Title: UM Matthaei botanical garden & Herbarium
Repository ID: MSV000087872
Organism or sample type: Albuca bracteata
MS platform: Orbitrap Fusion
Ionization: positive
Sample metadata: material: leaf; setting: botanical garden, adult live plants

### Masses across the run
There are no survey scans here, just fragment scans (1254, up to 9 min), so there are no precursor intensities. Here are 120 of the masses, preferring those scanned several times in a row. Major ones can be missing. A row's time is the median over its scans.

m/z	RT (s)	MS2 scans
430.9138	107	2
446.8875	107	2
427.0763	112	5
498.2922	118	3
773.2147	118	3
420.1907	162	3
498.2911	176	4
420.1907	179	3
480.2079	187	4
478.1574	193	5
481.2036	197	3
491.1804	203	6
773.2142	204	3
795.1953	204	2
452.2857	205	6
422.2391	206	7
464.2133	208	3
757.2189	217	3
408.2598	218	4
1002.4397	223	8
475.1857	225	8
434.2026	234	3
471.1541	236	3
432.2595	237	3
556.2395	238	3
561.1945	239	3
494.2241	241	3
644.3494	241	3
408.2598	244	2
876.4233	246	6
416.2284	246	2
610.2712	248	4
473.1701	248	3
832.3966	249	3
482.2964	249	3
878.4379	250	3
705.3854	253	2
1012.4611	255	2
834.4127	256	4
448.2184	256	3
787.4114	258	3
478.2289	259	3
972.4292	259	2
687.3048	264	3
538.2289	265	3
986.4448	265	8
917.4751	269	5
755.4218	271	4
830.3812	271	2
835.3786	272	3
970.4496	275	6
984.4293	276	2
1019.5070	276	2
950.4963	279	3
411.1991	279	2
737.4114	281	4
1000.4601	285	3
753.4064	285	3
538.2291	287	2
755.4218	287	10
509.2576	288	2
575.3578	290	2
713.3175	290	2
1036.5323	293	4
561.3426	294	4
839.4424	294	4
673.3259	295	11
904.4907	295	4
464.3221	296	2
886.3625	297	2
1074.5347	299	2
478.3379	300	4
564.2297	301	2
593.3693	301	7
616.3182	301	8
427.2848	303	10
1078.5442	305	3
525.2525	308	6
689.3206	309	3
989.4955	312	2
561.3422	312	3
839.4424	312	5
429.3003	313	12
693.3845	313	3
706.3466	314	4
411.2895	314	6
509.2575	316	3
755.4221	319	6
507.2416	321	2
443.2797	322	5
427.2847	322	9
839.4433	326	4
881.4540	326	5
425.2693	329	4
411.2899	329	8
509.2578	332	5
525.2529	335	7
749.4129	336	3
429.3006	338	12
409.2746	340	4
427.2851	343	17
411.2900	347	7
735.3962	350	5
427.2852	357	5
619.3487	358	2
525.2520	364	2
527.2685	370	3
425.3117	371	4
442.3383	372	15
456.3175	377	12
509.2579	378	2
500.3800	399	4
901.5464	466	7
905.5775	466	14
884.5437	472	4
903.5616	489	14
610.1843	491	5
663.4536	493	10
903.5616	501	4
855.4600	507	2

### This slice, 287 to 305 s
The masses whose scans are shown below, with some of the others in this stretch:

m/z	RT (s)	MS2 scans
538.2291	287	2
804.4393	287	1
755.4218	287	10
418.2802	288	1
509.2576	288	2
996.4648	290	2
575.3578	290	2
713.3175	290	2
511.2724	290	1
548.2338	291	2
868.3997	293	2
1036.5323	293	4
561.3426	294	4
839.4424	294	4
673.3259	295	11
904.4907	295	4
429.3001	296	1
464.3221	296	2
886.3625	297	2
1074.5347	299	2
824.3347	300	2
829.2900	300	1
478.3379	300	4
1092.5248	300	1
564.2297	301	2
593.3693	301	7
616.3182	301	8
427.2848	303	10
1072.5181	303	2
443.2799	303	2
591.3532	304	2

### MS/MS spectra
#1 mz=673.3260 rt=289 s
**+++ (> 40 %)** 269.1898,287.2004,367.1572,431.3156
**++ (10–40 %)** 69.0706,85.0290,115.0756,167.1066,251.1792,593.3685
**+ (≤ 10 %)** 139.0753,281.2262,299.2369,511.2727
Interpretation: C33H53O12S+; most likely C33H52O12S as [M+H]+. No structure assigned. (p = 0.84).
Assigned peaks:
69.0706: C5H9+
85.0290: C4H5O2+
115.0756: C6H11O2+
139.0753: C8H11O2+
167.1066: C10H15O2+
251.1792: C19H23+
269.1898: C19H25O+
281.2262: C21H29+
287.2004: C19H27O2+
299.2369: C21H31O+
367.1572: C19H27O5S+
431.3156: C27H43O4+
511.2727: C27H43O7S+
593.3685: C33H53O9+

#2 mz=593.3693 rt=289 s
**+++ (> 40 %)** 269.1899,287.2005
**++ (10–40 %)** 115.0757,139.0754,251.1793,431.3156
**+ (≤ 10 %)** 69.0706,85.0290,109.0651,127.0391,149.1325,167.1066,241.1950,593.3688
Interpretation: C33H53O9+; most likely C33H52O9 as [M+H]+. No structure assigned. (p = 0.74). Class: Steroids and steroid derivatives.
Assigned peaks:
69.0706: C5H9+
85.0290: C4H5O2+
109.0651: C7H9O+
115.0757: C6H11O2+
139.0754: C8H11O2+
149.1325: C11H17+
167.1066: C10H15O2+
241.1950: C18H25+
251.1793: C19H23+
269.1899: C19H25O+
287.2005: C19H27O2+
431.3156: C27H43O4+
593.3688: C33H53O9+ precursor

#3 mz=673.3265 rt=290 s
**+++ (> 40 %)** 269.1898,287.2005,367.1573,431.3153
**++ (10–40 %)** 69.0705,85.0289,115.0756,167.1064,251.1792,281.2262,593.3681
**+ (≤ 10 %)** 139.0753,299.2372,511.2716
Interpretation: C33H53O12S+; most likely C33H52O12S as [M+H]+. No structure assigned. (p = 0.84).
Assigned peaks:
69.0705: C5H9+
85.0289: C4H5O2+
115.0756: C6H11O2+
139.0753: C8H11O2+
167.1064: C10H15O2+
251.1792: C19H23+
269.1898: C19H25O+
281.2262: C21H29+
287.2005: C19H27O2+
299.2372: C21H31O+
367.1573: C19H27O5S+
431.3153: C27H43O4+
511.2716: C27H43O7S+
593.3681: C33H53O9+

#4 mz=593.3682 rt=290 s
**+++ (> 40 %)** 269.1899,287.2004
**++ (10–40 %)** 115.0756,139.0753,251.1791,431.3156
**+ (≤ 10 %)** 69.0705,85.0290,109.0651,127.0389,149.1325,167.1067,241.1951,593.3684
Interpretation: C33H53O9+; most likely C33H52O9 as [M+H]+. No structure assigned. (p = 0.74). Class: Steroids and steroid derivatives.
Assigned peaks:
69.0705: C5H9+
85.0290: C4H5O2+
109.0651: C7H9O+
115.0756: C6H11O2+
139.0753: C8H11O2+
149.1325: C11H17+
167.1067: C10H15O2+
241.1951: C18H25+
251.1791: C19H23+
269.1899: C19H25O+
287.2004: C19H27O2+
431.3156: C27H43O4+
593.3684: C33H53O9+ precursor

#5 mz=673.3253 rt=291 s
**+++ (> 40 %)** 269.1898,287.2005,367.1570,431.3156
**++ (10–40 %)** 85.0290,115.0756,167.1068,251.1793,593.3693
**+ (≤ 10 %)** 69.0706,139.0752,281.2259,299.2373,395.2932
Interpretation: C33H53O12S+; most likely C33H52O12S as [M+H]+. No structure assigned. (p = 0.84).
Assigned peaks:
69.0706: C5H9+
85.0290: C4H5O2+
115.0756: C6H11O2+
139.0752: C8H11O2+
167.1068: C10H15O2+
251.1793: C19H23+
269.1898: C19H25O+
281.2259: C21H29+
287.2005: C19H27O2+
299.2373: C21H31O+
367.1570: C19H27O5S+
395.2932: C27H39O2+
431.3156: C27H43O4+
593.3693: C33H53O9+

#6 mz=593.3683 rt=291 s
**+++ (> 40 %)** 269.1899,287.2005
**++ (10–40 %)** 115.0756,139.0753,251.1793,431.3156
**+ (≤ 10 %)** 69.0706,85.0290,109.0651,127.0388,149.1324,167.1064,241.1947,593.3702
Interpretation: C33H53O9+; most likely C33H52O9 as [M+H]+. No structure assigned. (p = 0.74). Class: Steroids and steroid derivatives.
Assigned peaks:
69.0706: C5H9+
85.0290: C4H5O2+
115.0756: C6H11O2+
139.0753: C8H11O2+
149.1324: C11H17+
167.1064: C10H15O2+
241.1947: C18H25+
251.1793: C19H23+
269.1899: C19H25O+
287.2005: C19H27O2+
431.3156: C27H43O4+
593.3702: C33H53O9+ precursor

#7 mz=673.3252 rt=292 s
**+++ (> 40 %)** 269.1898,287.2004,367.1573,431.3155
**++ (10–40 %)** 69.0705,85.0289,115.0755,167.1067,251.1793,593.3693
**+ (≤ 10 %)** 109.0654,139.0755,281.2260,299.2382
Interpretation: C33H53O12S+; most likely C33H52O12S as [M+H]+. No structure assigned. (p = 0.84).
Assigned peaks:
69.0705: C5H9+
85.0289: C4H5O2+
109.0654: C7H9O+
115.0755: C6H11O2+
139.0755: C8H11O2+
167.1067: C10H15O2+
251.1793: C19H23+
269.1898: C19H25O+
281.2260: C21H29+
287.2004: C19H27O2+
299.2382: C21H31O+
367.1573: C19H27O5S+
431.3155: C27H43O4+
593.3693: C33H53O9+

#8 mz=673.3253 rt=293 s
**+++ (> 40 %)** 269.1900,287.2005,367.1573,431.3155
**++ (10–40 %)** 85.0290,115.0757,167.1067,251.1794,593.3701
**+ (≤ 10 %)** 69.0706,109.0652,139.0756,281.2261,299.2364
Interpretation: C33H53O12S+; most likely C33H52O12S as [M+H]+. No structure assigned. (p = 0.84).
Assigned peaks:
69.0706: C5H9+
85.0290: C4H5O2+
109.0652: C7H9O+
115.0757: C6H11O2+
139.0756: C8H11O2+
167.1067: C10H15O2+
251.1794: C19H23+
269.1900: C19H25O+
281.2261: C21H29+
287.2005: C19H27O2+
299.2364: C21H31O+
367.1573: C19H27O5S+
431.3155: C27H43O4+
593.3701: C33H53O9+

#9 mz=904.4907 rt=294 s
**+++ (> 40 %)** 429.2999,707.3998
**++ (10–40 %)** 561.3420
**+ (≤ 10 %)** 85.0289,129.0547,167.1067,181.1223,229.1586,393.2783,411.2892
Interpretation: C44H74NO18+; most likely C44H70O18 as [M+NH4]+. No structure assigned. (p = 0.99). Class: Steroids and steroid derivatives.
Assigned peaks:
85.0289: C4H5O2+
229.1586: C16H21O+
393.2783: C27H37O2+
411.2892: C27H39O3+
429.2999: C27H41O4+
561.3420: C32H49O8+
707.3998: C38H59O12+

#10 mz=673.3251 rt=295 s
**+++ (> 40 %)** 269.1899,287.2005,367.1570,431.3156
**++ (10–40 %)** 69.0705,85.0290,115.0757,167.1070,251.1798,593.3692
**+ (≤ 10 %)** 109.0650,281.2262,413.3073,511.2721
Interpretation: C33H53O12S+; most likely C33H52O12S as [M+H]+. No structure assigned. (p = 0.84).
Assigned peaks:
69.0705: C5H9+
85.0290: C4H5O2+
109.0650: C7H9O+
115.0757: C6H11O2+
167.1070: C10H15O2+
251.1798: C19H23+
269.1899: C19H25O+
281.2262: C21H29+
287.2005: C19H27O2+
367.1570: C19H27O5S+
431.3156: C27H43O4+
511.2721: C27H43O7S+
593.3692: C33H53O9+

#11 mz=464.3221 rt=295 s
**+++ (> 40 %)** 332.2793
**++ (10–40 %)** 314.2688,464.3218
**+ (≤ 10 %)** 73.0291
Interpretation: Composition C23H46NO8+; not identified further. (p = 0.99).
Assigned peaks:
73.0291: C3H5O2+
314.2688: C18H36NO3+
332.2793: C18H38NO4+
464.3218: C23H46NO8+ precursor

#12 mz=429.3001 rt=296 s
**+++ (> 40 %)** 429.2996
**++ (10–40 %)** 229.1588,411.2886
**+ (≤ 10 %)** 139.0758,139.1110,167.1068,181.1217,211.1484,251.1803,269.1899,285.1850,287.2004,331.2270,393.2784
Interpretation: Composition C27H41O4+; not identified further. (p = 1.00).
Assigned peaks:
139.0758: C8H11O2+
139.1110: C9H15O+
167.1068: C10H15O2+
181.1217: C11H17O2+
211.1484: C16H19+
229.1588: C16H21O+
251.1803: C19H23+
269.1899: C19H25O+
285.1850: C19H25O2+
287.2004: C19H27O2+
331.2270: C21H31O3+
393.2784: C27H37O2+
411.2886: C27H39O3+
429.2996: C27H41O4+ precursor

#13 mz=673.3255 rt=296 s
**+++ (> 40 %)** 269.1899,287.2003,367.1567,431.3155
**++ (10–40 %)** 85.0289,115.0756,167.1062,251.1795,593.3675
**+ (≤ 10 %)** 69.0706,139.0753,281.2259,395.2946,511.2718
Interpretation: C33H53O12S+; most likely C33H52O12S as [M+H]+. No structure assigned. (p = 0.84).
Assigned peaks:
69.0706: C5H9+
85.0289: C4H5O2+
115.0756: C6H11O2+
139.0753: C8H11O2+
167.1062: C10H15O2+
251.1795: C19H23+
269.1899: C19H25O+
281.2259: C21H29+
287.2003: C19H27O2+
367.1567: C19H27O5S+
395.2946: C27H39O2+
431.3155: C27H43O4+
511.2718: C27H43O7S+
593.3675: C33H53O9+

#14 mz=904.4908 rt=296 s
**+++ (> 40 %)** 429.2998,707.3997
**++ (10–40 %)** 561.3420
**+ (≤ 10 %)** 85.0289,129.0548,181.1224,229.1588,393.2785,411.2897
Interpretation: C44H74NO18+; most likely C44H70O18 as [M+NH4]+. No structure assigned. (p = 0.99). Class: Steroids and steroid derivatives.
Assigned peaks:
85.0289: C4H5O2+
129.0548: C6H9O3+
181.1224: C11H17O2+
229.1588: C16H21O+
411.2897: C27H39O3+
429.2998: C27H41O4+
561.3420: C32H49O8+
707.3997: C38H59O12+

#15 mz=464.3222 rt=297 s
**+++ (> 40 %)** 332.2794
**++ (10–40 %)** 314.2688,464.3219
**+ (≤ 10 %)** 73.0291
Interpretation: C23H46NO8+; most likely C23H45NO8 as [M+H]+. No structure assigned. (p = 0.90).
Assigned peaks:
73.0291: C3H5O2+
314.2688: C18H36NO3+
332.2794: C18H38NO4+
464.3219: C23H46NO8+ precursor

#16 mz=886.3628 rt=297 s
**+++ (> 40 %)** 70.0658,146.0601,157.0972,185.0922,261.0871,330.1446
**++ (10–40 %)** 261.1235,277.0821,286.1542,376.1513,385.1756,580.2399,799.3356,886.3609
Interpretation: Small ions: 157.0972 C7H13N2O2+, 70.0658 C4H8N+. No confident formula. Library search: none.

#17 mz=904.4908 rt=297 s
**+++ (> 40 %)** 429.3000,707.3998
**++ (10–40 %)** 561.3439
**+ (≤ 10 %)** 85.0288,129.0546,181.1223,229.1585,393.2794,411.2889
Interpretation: C44H74NO18+; most likely C44H70O18 as [M+NH4]+. No structure assigned. (p = 0.99). Class: Steroids and steroid derivatives.
Assigned peaks:
85.0288: C4H5O2+
229.1585: C16H21O+
393.2794: C27H37O2+
411.2889: C27H39O3+
429.3000: C27H41O4+
561.3439: C32H49O8+
707.3998: C38H59O12+

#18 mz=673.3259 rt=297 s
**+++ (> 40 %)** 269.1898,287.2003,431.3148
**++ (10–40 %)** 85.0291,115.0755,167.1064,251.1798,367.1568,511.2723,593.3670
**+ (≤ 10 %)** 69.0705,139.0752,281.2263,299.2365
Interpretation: C33H53O12S+; most likely C33H52O12S as [M+H]+. No structure assigned. (p = 0.84).
Assigned peaks:
69.0705: C5H9+
85.0291: C4H5O2+
115.0755: C6H11O2+
139.0752: C8H11O2+
167.1064: C10H15O2+
251.1798: C19H23+
269.1898: C19H25O+
281.2263: C21H29+
287.2003: C19H27O2+
299.2365: C21H31O+
367.1568: C19H27O5S+
431.3148: C27H43O4+
511.2723: C27H43O7S+
593.3670: C33H53O9+

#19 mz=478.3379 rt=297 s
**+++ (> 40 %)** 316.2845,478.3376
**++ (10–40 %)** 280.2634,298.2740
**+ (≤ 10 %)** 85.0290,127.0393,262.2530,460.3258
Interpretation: Composition C24H48NO8+; not identified further. (p = 0.96). Class: Sphingolipids.
Assigned peaks:
85.0290: C4H5O2+
262.2530: C18H32N+
280.2634: C18H34NO+
298.2740: C18H36NO2+
316.2845: C18H38NO3+
460.3258: C24H46NO7+
478.3376: C24H48NO8+ precursor

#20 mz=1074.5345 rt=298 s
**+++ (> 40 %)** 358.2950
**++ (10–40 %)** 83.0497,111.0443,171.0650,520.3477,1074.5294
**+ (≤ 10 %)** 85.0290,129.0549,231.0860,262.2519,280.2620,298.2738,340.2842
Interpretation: Small ions: 129.0549 C6H9O3+, 111.0443 C6H7O2+, 83.0497 C5H7O+. No confident formula. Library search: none.

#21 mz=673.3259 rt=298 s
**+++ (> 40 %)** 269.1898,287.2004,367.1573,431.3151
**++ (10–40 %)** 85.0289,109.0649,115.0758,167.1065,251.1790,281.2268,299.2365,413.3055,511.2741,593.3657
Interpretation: C33H53O12S+; most likely C33H52O12S as [M+H]+. No structure assigned. (p = 0.84).
Assigned peaks:
85.0289: C4H5O2+
109.0649: C7H9O+
115.0758: C6H11O2+
167.1065: C10H15O2+
251.1790: C19H23+
269.1898: C19H25O+
281.2268: C21H29+
287.2004: C19H27O2+
299.2365: C21H31O+
367.1573: C19H27O5S+
413.3055: C27H41O3+
431.3151: C27H43O4+
593.3657: C33H53O9+

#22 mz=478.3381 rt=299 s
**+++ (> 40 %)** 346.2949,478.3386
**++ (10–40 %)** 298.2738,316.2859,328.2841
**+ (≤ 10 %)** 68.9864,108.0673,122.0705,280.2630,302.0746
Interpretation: Likely the lipid HexCer 18:0;O2 (C24H47NO8, [M+H]+). (p = 0.74).
Assigned peaks:
280.2630: C18H34NO+
298.2738: C18H36NO2+
316.2859: C18H38NO3+
328.2841: C19H38NO3+
346.2949: C19H40NO4+
478.3386: C24H48NO8+ precursor

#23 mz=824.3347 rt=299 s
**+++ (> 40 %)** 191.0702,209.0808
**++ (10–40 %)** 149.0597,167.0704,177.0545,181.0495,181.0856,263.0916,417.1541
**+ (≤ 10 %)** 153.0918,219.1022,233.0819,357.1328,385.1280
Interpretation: C39H54NO18+; most likely C39H50O18 as [M+NH4]+. No structure assigned. (p = 0.98). Class: Lignan glycosides.
Ranked candidates for C39H50O18 [M+NH4]+:
COc1cc(C2OCC3C(c4cc(OC)c(OC(CO)C(O)c5cc(OC)c(OC6OC(CO)C(O)C(O)C6O)c(OC)c5)c(OC)c4)OCC23)cc(OC)c1O (0.09)
COc1cc(C(O)C(CO)Oc2c(OC)cc(C3OCC4C(c5cc(OC)c(OC6OC(CO)C(O)C(O)C6O)c(OC)c5)OCC34)cc2OC)cc(OC)c1O (0.07)
something else (0.84)
Assigned peaks:
149.0597: C9H9O2+
153.0918: C9H13O2+
167.0704: C9H11O3+
177.0545: C10H9O3+
181.0495: C9H9O4+
181.0856: C10H13O3+
191.0702: C11H11O3+
209.0808: C11H13O4+
219.1022: C13H15O3+
233.0819: C13H13O4+
263.0916: C14H15O5+
357.1328: C20H21O6+
385.1280: C21H21O7+
417.1541: C22H25O8+

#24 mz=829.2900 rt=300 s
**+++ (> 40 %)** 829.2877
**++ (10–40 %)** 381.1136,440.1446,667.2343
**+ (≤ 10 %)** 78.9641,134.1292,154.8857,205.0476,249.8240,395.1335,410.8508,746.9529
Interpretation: Elutes with scan 23, and the two masses fit one molecule, C39H50O18, as [M+NH4]+ there and [M+Na]+ here. That would make the ion C39H50NaO18+.
Ranked candidates for C39H50O18 [M+Na]+:
COc1cc(C2OCC3C(c4cc(OC)c(OC(CO)C(O)c5cc(OC)c(OC6OC(CO)C(O)C(O)C6O)c(OC)c5)c(OC)c4)OCC23)cc(OC)c1O (0.29)
COc1cc(C(O)C(CO)Oc2c(OC)cc(C3OCC4C(c5cc(OC)c(OC6OC(CO)C(O)C(O)C6O)c(OC)c5)OCC34)cc2OC)cc(OC)c1O (0.07)
COc1cc(C2OCC3C(c4cc(OC)c(OC(CO)C(O)c5ccc(OC)c(OC6OC(CO)C(O)C(O)C6O)c5OC)c(OC)c4)OCC23)cc(OC)c1O (in silico) (0.03)
something else (0.61)
Assigned peaks:
205.0476: C9H10NaO4+
381.1136: C25H17O4+
667.2343: C33H40NaO13+
829.2877: C39H50NaO18+ precursor

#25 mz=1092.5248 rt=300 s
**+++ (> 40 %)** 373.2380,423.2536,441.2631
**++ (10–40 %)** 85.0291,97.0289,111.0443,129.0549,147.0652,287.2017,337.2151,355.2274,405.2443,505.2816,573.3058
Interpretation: Small ions: 129.0549 C6H9O3+, 111.0443 C6H7O2+, 97.0289 C5H5O2+, 85.0291 C4H5O2+. No confident formula. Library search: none.

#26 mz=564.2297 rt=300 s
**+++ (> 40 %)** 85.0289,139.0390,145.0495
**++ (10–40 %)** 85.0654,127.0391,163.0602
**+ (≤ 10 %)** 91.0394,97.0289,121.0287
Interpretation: Ion formula probably C24H38NO14+. This scan alone may not settle the call. (p = 0.74).
Assigned peaks:
85.0289: C4H5O2+
85.0654: C5H9O+
91.0394: C3H7O3+
97.0289: C5H5O2+
121.0287: C7H5O2+
127.0391: C6H7O3+
139.0390: C7H7O3+
145.0495: C6H9O4+
163.0602: C6H11O5+

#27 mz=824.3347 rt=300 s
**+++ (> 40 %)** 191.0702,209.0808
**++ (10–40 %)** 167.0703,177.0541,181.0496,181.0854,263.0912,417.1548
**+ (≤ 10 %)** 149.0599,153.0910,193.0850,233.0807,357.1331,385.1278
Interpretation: C39H54NO18+; most likely C39H50O18 as [M+NH4]+. No structure assigned. (p = 0.98). Class: Lignan glycosides.
Ranked candidates for C39H50O18 [M+NH4]+:
COc1cc(C2OCC3C(c4cc(OC)c(OC(CO)C(O)c5cc(OC)c(OC6OC(CO)C(O)C(O)C6O)c(OC)c5)c(OC)c4)OCC23)cc(OC)c1O (0.09)
COc1cc(C(O)C(CO)Oc2c(OC)cc(C3OCC4C(c5cc(OC)c(OC6OC(CO)C(O)C(O)C6O)c(OC)c5)OCC34)cc2OC)cc(OC)c1O (0.07)
something else (0.84)
Assigned peaks:
149.0599: C9H9O2+
153.0910: C9H13O2+
167.0703: C9H11O3+
177.0541: C10H9O3+
181.0496: C9H9O4+
181.0854: C10H13O3+
191.0702: C11H11O3+
193.0850: C11H13O3+
209.0808: C11H13O4+
233.0807: C13H13O4+
263.0912: C14H15O5+
357.1331: C20H21O6+
385.1278: C21H21O7+
417.1548: C22H25O8+

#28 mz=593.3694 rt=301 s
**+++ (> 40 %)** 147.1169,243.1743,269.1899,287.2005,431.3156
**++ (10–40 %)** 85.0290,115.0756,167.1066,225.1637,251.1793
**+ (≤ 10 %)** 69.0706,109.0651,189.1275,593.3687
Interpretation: C33H53O9+; most likely C33H52O9 as [M+H]+. No structure assigned. (p = 0.91).
Assigned peaks:
69.0706: C5H9+
85.0290: C4H5O2+
109.0651: C7H9O+
115.0756: C6H11O2+
147.1169: C11H15+
167.1066: C10H15O2+
189.1275: C13H17O+
225.1637: C17H21+
243.1743: C17H23O+
251.1793: C19H23+
269.1899: C19H25O+
287.2005: C19H27O2+
431.3156: C27H43O4+
593.3687: C33H53O9+ precursor

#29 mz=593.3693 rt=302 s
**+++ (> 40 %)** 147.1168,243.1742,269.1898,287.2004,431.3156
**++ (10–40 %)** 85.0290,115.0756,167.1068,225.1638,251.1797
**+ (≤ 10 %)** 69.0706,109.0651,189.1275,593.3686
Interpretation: C33H53O9+; most likely C33H52O9 as [M+H]+. No structure assigned. (p = 0.91).
Assigned peaks:
69.0706: C5H9+
85.0290: C4H5O2+
109.0651: C7H9O+
115.0756: C6H11O2+
147.1168: C11H15+
167.1068: C10H15O2+
189.1275: C13H17O+
225.1638: C17H21+
243.1742: C17H23O+
251.1797: C19H23+
269.1898: C19H25O+
287.2004: C19H27O2+
431.3156: C27H43O4+
593.3686: C33H53O9+ precursor

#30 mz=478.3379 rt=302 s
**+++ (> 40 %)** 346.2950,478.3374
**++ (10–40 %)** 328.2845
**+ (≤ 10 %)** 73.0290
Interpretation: Ion formula probably C24H48NO8+. This scan alone may not settle the call. (p = 0.72).
Assigned peaks:
73.0290: C3H5O2+
328.2845: C19H38NO3+
346.2950: C19H40NO4+
478.3374: C24H48NO8+ precursor

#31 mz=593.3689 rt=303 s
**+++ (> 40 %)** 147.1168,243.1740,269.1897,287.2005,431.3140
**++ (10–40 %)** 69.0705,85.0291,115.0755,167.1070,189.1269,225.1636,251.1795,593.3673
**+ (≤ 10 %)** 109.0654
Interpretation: C33H53O9+; most likely C33H52O9 as [M+H]+. No structure assigned. (p = 0.91).
Assigned peaks:
69.0705: C5H9+
85.0291: C4H5O2+
109.0654: C7H9O+
115.0755: C6H11O2+
147.1168: C11H15+
167.1070: C10H15O2+
189.1269: C13H17O+
225.1636: C17H21+
243.1740: C17H23O+
251.1795: C19H23+
269.1897: C19H25O+
287.2005: C19H27O2+
431.3140: C27H43O4+
593.3673: C33H53O9+ precursor

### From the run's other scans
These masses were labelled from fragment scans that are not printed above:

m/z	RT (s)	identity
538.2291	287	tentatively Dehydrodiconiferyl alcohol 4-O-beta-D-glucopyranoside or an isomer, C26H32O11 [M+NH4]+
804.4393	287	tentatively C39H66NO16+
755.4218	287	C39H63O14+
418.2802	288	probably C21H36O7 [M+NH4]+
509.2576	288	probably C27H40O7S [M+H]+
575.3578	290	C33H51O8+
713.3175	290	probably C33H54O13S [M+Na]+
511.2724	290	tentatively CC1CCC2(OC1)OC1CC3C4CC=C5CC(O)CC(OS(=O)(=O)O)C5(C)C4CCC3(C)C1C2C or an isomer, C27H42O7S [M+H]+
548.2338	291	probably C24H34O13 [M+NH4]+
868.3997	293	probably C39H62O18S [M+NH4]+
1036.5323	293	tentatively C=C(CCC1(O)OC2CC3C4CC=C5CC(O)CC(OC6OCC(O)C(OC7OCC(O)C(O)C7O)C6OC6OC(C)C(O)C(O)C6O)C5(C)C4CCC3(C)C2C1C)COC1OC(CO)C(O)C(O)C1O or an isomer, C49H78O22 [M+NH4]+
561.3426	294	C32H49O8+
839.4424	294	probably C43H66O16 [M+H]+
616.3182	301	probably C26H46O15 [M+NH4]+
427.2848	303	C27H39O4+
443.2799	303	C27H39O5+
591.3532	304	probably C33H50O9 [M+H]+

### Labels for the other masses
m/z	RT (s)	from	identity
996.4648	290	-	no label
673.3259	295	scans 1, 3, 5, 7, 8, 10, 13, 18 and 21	probably C33H52O12S [M+H]+
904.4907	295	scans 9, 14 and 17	probably C44H70O18 [M+NH4]+
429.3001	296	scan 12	C27H41O4+
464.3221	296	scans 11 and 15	probably C23H45NO8 [M+H]+
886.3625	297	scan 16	no label
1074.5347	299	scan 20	no label
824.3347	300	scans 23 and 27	probably C39H50O18 [M+NH4]+
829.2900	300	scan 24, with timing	probably [M+Na]+ of the molecule that gives 824.3347 (C39H50O18)
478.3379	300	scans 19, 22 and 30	likely HexCer 18:0;O2, C24H47NO8 [M+H]+
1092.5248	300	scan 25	no label
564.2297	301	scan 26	tentatively C24H38NO14+
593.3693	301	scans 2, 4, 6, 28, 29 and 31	probably C33H52O9 [M+H]+
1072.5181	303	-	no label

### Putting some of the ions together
- At 300 s, 2 masses probably come from one molecule, C39H50O18: 824.3347 [M+NH4]+ and 829.2900 [M+Na]+.